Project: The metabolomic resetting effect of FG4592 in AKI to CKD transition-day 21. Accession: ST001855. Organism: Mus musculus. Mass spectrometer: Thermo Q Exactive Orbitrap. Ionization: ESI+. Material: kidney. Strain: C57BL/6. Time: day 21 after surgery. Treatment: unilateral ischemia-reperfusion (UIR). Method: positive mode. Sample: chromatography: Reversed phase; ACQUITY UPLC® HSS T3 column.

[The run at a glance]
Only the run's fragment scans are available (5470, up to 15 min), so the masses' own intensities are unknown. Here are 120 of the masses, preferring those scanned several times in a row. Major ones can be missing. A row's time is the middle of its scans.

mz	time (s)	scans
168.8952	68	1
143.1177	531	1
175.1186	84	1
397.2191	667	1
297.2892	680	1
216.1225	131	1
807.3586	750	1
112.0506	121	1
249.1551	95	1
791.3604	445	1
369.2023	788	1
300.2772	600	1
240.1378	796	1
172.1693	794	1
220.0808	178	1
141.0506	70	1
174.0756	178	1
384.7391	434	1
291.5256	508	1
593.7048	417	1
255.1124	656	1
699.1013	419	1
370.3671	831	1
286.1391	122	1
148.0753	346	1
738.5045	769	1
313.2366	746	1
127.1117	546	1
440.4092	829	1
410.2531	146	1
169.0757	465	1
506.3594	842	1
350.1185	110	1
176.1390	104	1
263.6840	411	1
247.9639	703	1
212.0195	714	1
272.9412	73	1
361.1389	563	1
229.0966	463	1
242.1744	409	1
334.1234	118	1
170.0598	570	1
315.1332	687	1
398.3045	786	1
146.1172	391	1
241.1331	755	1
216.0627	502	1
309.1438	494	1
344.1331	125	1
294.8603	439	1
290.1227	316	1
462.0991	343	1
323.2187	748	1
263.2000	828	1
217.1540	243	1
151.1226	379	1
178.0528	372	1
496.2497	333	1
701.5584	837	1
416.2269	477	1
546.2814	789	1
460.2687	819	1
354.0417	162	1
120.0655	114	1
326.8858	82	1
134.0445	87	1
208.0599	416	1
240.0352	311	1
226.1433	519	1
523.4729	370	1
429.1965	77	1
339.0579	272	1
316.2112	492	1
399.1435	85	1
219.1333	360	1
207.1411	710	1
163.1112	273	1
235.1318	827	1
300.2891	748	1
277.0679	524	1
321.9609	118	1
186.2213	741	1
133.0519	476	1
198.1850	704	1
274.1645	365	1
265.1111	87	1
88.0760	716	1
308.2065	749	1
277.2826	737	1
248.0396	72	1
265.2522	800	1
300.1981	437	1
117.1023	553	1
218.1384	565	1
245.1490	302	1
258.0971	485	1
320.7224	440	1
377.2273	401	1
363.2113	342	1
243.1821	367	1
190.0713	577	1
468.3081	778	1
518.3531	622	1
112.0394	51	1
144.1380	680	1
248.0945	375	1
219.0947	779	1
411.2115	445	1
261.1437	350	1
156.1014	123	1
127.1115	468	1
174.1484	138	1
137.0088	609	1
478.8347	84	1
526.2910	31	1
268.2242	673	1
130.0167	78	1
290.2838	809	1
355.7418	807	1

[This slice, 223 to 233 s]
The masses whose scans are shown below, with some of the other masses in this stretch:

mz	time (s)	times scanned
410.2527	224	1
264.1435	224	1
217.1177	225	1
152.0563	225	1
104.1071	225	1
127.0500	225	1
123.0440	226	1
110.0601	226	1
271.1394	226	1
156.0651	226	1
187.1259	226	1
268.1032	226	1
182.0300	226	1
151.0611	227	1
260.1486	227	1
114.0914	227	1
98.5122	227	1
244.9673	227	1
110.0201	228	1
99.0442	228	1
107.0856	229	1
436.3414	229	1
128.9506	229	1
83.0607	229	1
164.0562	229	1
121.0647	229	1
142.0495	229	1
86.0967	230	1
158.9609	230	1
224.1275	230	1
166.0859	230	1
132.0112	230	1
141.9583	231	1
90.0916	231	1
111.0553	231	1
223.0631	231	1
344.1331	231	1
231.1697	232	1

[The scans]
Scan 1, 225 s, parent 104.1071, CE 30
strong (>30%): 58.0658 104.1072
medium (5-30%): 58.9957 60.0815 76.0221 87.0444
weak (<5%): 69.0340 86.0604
Best structure, with high confidence: Choline, C[N+](C)(C)CCO (C5H14NO, [M]+). Class: Organonitrogen compounds. This scan alone may not settle the call.
Chance of each structure for C5H14NO [M]+: Choline, C[N+](C)(C)CCO, p=0.91; not listed, p=0.09
Assigned peaks: 58.0658 C3H8N+ dimethyliminium; 60.0815 C3H10N+ protonated trimethylamine; 104.1072 C5H14NO+ (precursor)

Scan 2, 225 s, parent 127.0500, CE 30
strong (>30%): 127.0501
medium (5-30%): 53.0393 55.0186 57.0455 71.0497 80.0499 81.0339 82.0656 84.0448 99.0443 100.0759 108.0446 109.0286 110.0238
Ion C5H7N2O2+, likely [M+H]+ of C5H6N2O2; structure open. The spectrum may be mixed.

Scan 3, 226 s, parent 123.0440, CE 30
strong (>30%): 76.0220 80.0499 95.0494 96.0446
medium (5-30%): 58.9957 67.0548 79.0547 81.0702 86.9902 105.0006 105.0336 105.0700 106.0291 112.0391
Ion C7H7O2+, likely [M+H]+ of C7H6O2; structure open. The spectrum may be mixed.

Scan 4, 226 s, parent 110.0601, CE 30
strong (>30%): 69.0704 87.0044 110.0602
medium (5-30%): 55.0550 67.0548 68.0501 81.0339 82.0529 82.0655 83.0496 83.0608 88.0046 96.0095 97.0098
Composition C6H8NO+; not identified further. This ion alone may not settle the call.

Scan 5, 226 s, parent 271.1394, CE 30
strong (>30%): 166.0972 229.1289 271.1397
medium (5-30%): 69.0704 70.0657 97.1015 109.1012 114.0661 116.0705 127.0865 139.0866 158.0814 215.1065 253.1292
Ion C11H19N4O4+, likely [M+H]+ of C11H18N4O4; structure open. Class: Carboxylic acids and derivatives.
Chance of each structure for C11H18N4O4 [M+H]+: CC(=O)NC(CCCN=C1NC(=O)C(C)N1)C(=O)O (in silico), p=0.20; not listed, p=0.80
Assigned peaks: 69.0704 C5H9+; 70.0657 C4H8N+; 97.1015 C7H13+; 109.1012 C8H13+; 114.0661 C4H8N3O+; 116.0705 C5H10NO2+; 127.0865 C6H11N2O+; 139.0866 C7H11N2O+; 158.0814 C7H12NO3+; 166.0972 C8H12N3O+; 229.1289 C9H17N4O3+ loss of C2H2O; 253.1292 C11H17N4O3+ loss of H2O; 271.1397 C11H19N4O4+ (precursor)

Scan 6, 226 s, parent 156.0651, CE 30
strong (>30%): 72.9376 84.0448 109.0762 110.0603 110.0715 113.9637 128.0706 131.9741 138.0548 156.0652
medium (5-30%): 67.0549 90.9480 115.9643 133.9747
Composition C7H10NO3+; not identified further. This ion alone may not settle the call. The spectrum may be mixed.

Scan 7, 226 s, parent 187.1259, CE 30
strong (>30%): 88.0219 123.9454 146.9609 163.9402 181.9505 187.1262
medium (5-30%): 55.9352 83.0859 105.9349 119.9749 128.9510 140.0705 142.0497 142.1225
Tentative composition C9H19N2S+. The call may need more than this one scan. Some main peaks are unassigned, so the spectrum may be mixed. The spectrum may be mixed.

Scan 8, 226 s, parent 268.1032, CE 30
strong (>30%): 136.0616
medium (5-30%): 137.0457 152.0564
Tentatively Adenosine, Nc1ncnc2c1ncn2C1OC(CO)C(O)C1O (C10H13N5O4, [M+H]+). Class: Purine nucleosides.
Chance of each structure for C10H13N5O4 [M+H]+: Adenosine, Nc1ncnc2c1ncn2C1OC(CO)C(O)C1O, p=0.67; not listed, p=0.33
Assigned peaks: 136.0616 C5H6N5+; 137.0457 C5H5N4O+; 152.0564 C5H6N5O+

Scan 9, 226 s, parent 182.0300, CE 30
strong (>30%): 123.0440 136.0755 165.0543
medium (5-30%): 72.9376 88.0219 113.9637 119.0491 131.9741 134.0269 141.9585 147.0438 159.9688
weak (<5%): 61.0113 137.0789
Tentative composition C5H12NO2S2+. This scan alone may not settle the call. Some main peaks are unassigned, so the spectrum may be mixed. The spectrum may be mixed.

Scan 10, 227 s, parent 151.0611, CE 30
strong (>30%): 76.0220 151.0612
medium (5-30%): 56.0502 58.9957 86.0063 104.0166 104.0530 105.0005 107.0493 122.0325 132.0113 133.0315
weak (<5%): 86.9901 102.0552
Tentative composition C6H7N4O+. The call may need more than this one scan.

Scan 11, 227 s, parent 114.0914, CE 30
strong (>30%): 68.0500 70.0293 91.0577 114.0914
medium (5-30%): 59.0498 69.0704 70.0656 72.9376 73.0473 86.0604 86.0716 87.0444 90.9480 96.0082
Ion C6H12NO+, likely [M+H]+ of C6H11NO; structure open. The spectrum may be mixed.

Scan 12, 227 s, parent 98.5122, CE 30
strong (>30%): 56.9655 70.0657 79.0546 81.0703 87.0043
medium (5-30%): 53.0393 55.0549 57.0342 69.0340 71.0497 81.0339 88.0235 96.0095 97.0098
No confident formula. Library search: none. The spectrum may be mixed.

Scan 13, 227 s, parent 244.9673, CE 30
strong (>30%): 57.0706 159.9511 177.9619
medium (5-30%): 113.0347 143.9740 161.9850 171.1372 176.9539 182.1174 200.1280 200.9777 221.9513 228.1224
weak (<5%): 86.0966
Reads as inorganic or metal-containing ion.

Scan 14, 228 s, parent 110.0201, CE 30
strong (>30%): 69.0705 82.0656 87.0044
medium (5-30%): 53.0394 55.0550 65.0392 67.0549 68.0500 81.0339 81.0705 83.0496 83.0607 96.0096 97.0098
Fragments with one fitting formula: 65.0392 C5H5+. No confident formula. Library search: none.

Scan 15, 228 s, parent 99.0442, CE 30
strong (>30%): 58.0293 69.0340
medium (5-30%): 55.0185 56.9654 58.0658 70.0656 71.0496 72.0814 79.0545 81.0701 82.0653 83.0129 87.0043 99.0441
Neutral losses: CH2O to 69.0340. Fragments with one fitting formula: 83.0129 C4H3O2+, 71.0496 C4H7O+, 69.0340 C4H5O+, 58.0293 C2H4NO+, 55.0185 C3H3O+. No confident formula. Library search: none. The spectrum may be mixed.

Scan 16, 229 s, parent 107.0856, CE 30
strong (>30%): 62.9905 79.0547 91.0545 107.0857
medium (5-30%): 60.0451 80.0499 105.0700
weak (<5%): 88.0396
Composition C8H11+; not identified further.

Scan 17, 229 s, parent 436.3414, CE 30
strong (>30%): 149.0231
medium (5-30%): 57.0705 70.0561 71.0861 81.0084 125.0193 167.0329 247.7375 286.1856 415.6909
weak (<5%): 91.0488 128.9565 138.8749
[M+NH4]+ of C26H42O4; probably Diisononyl phthalate, CC(C)CCCCCCOC(=O)c1ccccc1C(=O)OCCCCCCC(C)C or a near isomer. Class: Benzene and substituted derivatives. This scan alone may not settle the call.
Assigned peaks: 57.0705 C4H9+; 71.0861 C5H11+; 149.0231 C8H5O3+

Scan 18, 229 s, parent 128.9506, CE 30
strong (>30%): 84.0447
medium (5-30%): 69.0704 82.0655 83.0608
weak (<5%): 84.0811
Tentative composition C2H3Cl2O2+. The call may need more than this one scan. Some main peaks are unassigned, so the spectrum may be mixed. The spectrum may be mixed.

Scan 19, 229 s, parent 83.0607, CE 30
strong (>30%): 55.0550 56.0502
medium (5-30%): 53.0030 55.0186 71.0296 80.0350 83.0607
Tentative composition C4H7N2+.
Chance of each structure for C4H6N2 [M+H]+: Fomepizole, Cc1cn[nH]c1, p=0.10; 4-methylimidazole, Cc1cnc[nH]1, p=0.07; 1-Methylimidazole, Cn1ccnc1, p=0.05; 2-Methylimidazole, Cc1ncc[nH]1, p=0.04; not listed, p=0.74
Assigned peaks: 56.0502 C3H6N+ loss of HCN; 83.0607 C4H7N2+ (precursor)

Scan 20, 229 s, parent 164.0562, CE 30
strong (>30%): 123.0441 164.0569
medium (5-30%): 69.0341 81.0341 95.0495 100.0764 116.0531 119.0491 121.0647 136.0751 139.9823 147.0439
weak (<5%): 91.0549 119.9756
Tentative composition C6H6N5O+. The call may need more than this one scan. The spectrum may be mixed.

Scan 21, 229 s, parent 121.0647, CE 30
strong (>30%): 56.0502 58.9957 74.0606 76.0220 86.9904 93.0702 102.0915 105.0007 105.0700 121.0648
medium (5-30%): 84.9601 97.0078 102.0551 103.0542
Tentative composition C8H9O+. The call may need more than this one scan. The spectrum may be mixed.

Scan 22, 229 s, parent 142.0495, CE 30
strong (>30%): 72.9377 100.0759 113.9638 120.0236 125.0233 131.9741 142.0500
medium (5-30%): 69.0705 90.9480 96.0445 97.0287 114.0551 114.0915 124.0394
Tentative composition C6H8NO3+. The spectrum may be mixed.

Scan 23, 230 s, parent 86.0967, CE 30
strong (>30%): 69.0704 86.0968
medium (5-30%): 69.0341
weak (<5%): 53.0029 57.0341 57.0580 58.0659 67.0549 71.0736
Ion C5H12N+, likely [M+H]+ of C5H11N; structure open.
Chance of each structure for C5H11N [M+H]+: pentan-2-imine, CCCC(C)=N, p=0.15; Piperidine, C1CCNCC1, p=0.10; not listed, p=0.75
Assigned peaks: 58.0659 C3H8N+ loss of C2H4; 69.0704 C5H9+ loss of NH3; 86.0968 C5H12N+ (precursor)

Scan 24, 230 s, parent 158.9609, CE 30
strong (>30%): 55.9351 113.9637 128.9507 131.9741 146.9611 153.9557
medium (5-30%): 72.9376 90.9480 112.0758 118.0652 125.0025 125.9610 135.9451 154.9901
Reads as inorganic or metal-containing ion.

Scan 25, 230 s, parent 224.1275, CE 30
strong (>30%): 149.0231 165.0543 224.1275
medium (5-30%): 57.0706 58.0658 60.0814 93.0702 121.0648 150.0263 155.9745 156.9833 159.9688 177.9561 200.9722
Tentative composition C12H18NO3+.

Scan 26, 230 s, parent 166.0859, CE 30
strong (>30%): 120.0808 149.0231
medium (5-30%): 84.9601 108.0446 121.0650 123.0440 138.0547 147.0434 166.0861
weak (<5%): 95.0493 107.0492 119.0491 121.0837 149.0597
Likely Phenylalanine, NC(Cc1ccccc1)C(=O)O (C9H11NO2, [M+H]+).
Chance of each structure for C9H11NO2 [M+H]+: Phenylalanine, NC(Cc1ccccc1)C(=O)O, p=0.84; not listed, p=0.16
Assigned peaks: 108.0446 C6H6NO+ loss of C3H6O; 119.0491 C8H7O+ loss of CH5NO; 120.0808 C8H10N+ phenylalanine immonium; 121.0650 C8H9O+ loss of CH3NO; 123.0440 C7H7O2+ loss of C2H5N; 138.0547 C7H8NO2+ loss of C2H4; 166.0861 C9H12NO2+ (precursor)

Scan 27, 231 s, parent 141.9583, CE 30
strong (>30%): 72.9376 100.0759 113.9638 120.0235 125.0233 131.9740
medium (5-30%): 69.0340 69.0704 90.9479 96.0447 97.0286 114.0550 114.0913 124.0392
Neutral losses: CO to 113.9638. No confident formula. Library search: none.

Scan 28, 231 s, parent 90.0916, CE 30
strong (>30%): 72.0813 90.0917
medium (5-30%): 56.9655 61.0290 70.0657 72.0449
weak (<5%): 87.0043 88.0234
Tentatively Dimethylethanolamine, CN(C)CCO (C4H11NO, [M+H]+). Class: Organonitrogen compounds. The spectrum may be mixed.
Chance of each structure for C4H11NO [M+H]+: Dimethylethanolamine, CN(C)CCO, p=0.57; not listed, p=0.43
Assigned peaks: 72.0813 C4H10N+ loss of H2O; 90.0917 C4H12NO+ (precursor)

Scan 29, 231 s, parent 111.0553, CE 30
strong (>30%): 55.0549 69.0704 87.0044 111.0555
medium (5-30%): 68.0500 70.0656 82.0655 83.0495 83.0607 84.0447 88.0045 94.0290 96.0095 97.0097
Tentative composition C5H7N2O+. The call may need more than this one scan. The spectrum may be mixed.

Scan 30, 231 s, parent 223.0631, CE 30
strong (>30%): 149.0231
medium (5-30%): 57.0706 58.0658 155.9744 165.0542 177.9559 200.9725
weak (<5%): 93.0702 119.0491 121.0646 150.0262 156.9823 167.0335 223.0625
Fragments with one fitting formula: 58.0658 C3H8N+, 57.0706 C4H9+. No confident formula. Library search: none. The spectrum may be mixed.

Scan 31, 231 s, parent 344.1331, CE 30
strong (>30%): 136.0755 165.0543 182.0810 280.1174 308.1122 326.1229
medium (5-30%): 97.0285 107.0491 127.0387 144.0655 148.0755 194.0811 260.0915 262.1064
Ion C15H22NO8+, likely [M+H]+ of C15H21NO8; structure open.
Chance of each structure for C15H21NO8 [M+H]+: N-(1-deoxy-fructopyranos-1-yl)-tyrosine betaine, O=C(O)C(Cc1ccc(O)cc1)NCC1(O)OCC(O)C(O)C1O, p=0.18; N-Fructosyl tyrosine, O=C(O)C(Cc1ccc(O)cc1)NCC1(O)OC(CO)C(O)C1O, p=0.17; O=C(O)C(Cc1ccc(O)cc1)NCC(=O)C(O)C(O)C(O)CO, p=0.03; not listed, p=0.62
Assigned peaks: 97.0285 C5H5O2+; 107.0491 C7H7O+; 127.0387 C6H7O3+; 136.0755 C8H10NO+; 144.0655 C6H10NO3+; 148.0755 C9H10NO+; 165.0543 C9H9O3+; 182.0810 C9H12NO3+; 194.0811 C10H12NO3+; 260.0915 C14H14NO4+; 280.1174 C14H18NO5+ loss of CH2O2 + H2O; 308.1122 C15H18NO6+ loss of 2 H2O; 326.1229 C15H20NO7+ loss of H2O

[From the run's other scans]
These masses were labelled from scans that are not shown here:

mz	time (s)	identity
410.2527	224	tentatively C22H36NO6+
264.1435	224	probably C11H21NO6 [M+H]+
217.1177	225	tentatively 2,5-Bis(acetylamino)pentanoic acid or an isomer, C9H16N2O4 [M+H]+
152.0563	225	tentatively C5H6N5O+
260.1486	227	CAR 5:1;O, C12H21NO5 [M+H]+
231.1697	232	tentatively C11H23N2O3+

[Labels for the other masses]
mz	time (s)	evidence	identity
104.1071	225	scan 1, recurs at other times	likely Choline, C5H14NO [M]+ (perhaps background, or a peak's tail)
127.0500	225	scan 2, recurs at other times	probably C5H6N2O2 [M+H]+ (the spectrum may be mixed) (perhaps background, or a peak's tail)
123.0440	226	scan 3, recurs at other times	probably C7H6O2 [M+H]+ (the spectrum may be mixed) (perhaps background, or a peak's tail)
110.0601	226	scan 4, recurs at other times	probably C6H8NO+ (perhaps background, or a peak's tail)
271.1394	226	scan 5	probably C11H18N4O4 [M+H]+
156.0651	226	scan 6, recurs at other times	probably C7H10NO3+ (the spectrum may be mixed) (perhaps background, or a peak's tail)
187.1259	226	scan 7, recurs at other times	tentatively C9H19N2S+ (the spectrum may be mixed) (perhaps background, or a peak's tail)
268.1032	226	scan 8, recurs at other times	tentatively Adenosine, C10H13N5O4 [M+H]+ (perhaps background, or a peak's tail)
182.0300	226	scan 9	tentatively C5H12NO2S2+ (the spectrum may be mixed)
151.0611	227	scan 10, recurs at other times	tentatively C6H7N4O+ (perhaps background, or a peak's tail)
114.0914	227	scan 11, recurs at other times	probably C6H11NO [M+H]+ (the spectrum may be mixed) (perhaps background, or a peak's tail)
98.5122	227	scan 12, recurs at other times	unknown (perhaps background, or a peak's tail)
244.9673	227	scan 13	probably an inorganic or metal-containing ion
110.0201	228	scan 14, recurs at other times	unknown (perhaps background, or a peak's tail)
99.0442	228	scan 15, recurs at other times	unknown (perhaps background, or a peak's tail)
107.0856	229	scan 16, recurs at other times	probably C8H11+ (perhaps background, or a peak's tail)
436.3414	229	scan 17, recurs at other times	likely Diisononyl phthalate or an isomer, C26H42O4 [M+NH4]+, usually a lab contaminant (perhaps background, or a peak's tail)
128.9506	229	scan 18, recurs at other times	tentatively C2H3Cl2O2+ (the spectrum may be mixed) (perhaps background, or a peak's tail)
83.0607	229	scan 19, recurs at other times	tentatively C4H7N2+ (perhaps background, or a peak's tail)
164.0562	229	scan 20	tentatively C6H6N5O+ (the spectrum may be mixed)
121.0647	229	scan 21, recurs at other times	tentatively C8H9O+ (the spectrum may be mixed) (perhaps background, or a peak's tail)
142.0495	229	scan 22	tentatively C6H8NO3+ (the spectrum may be mixed)
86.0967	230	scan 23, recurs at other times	probably C5H11N [M+H]+ (perhaps background, or a peak's tail)
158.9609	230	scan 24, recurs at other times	probably an inorganic or metal-containing ion (perhaps background, or a peak's tail)
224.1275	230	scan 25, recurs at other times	tentatively C12H18NO3+ (perhaps background, or a peak's tail)
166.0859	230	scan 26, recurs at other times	likely Phenylalanine, C9H11NO2 [M+H]+ (perhaps background, or a peak's tail)
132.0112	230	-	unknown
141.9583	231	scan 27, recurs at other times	unknown (perhaps background, or a peak's tail)
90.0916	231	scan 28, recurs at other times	tentatively Dimethylethanolamine, C4H11NO [M+H]+ (the spectrum may be mixed) (perhaps background, or a peak's tail)
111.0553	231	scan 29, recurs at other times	tentatively C5H7N2O+ (the spectrum may be mixed) (perhaps background, or a peak's tail)
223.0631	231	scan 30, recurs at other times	unknown (perhaps background, or a peak's tail)
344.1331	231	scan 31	probably C15H21NO8 [M+H]+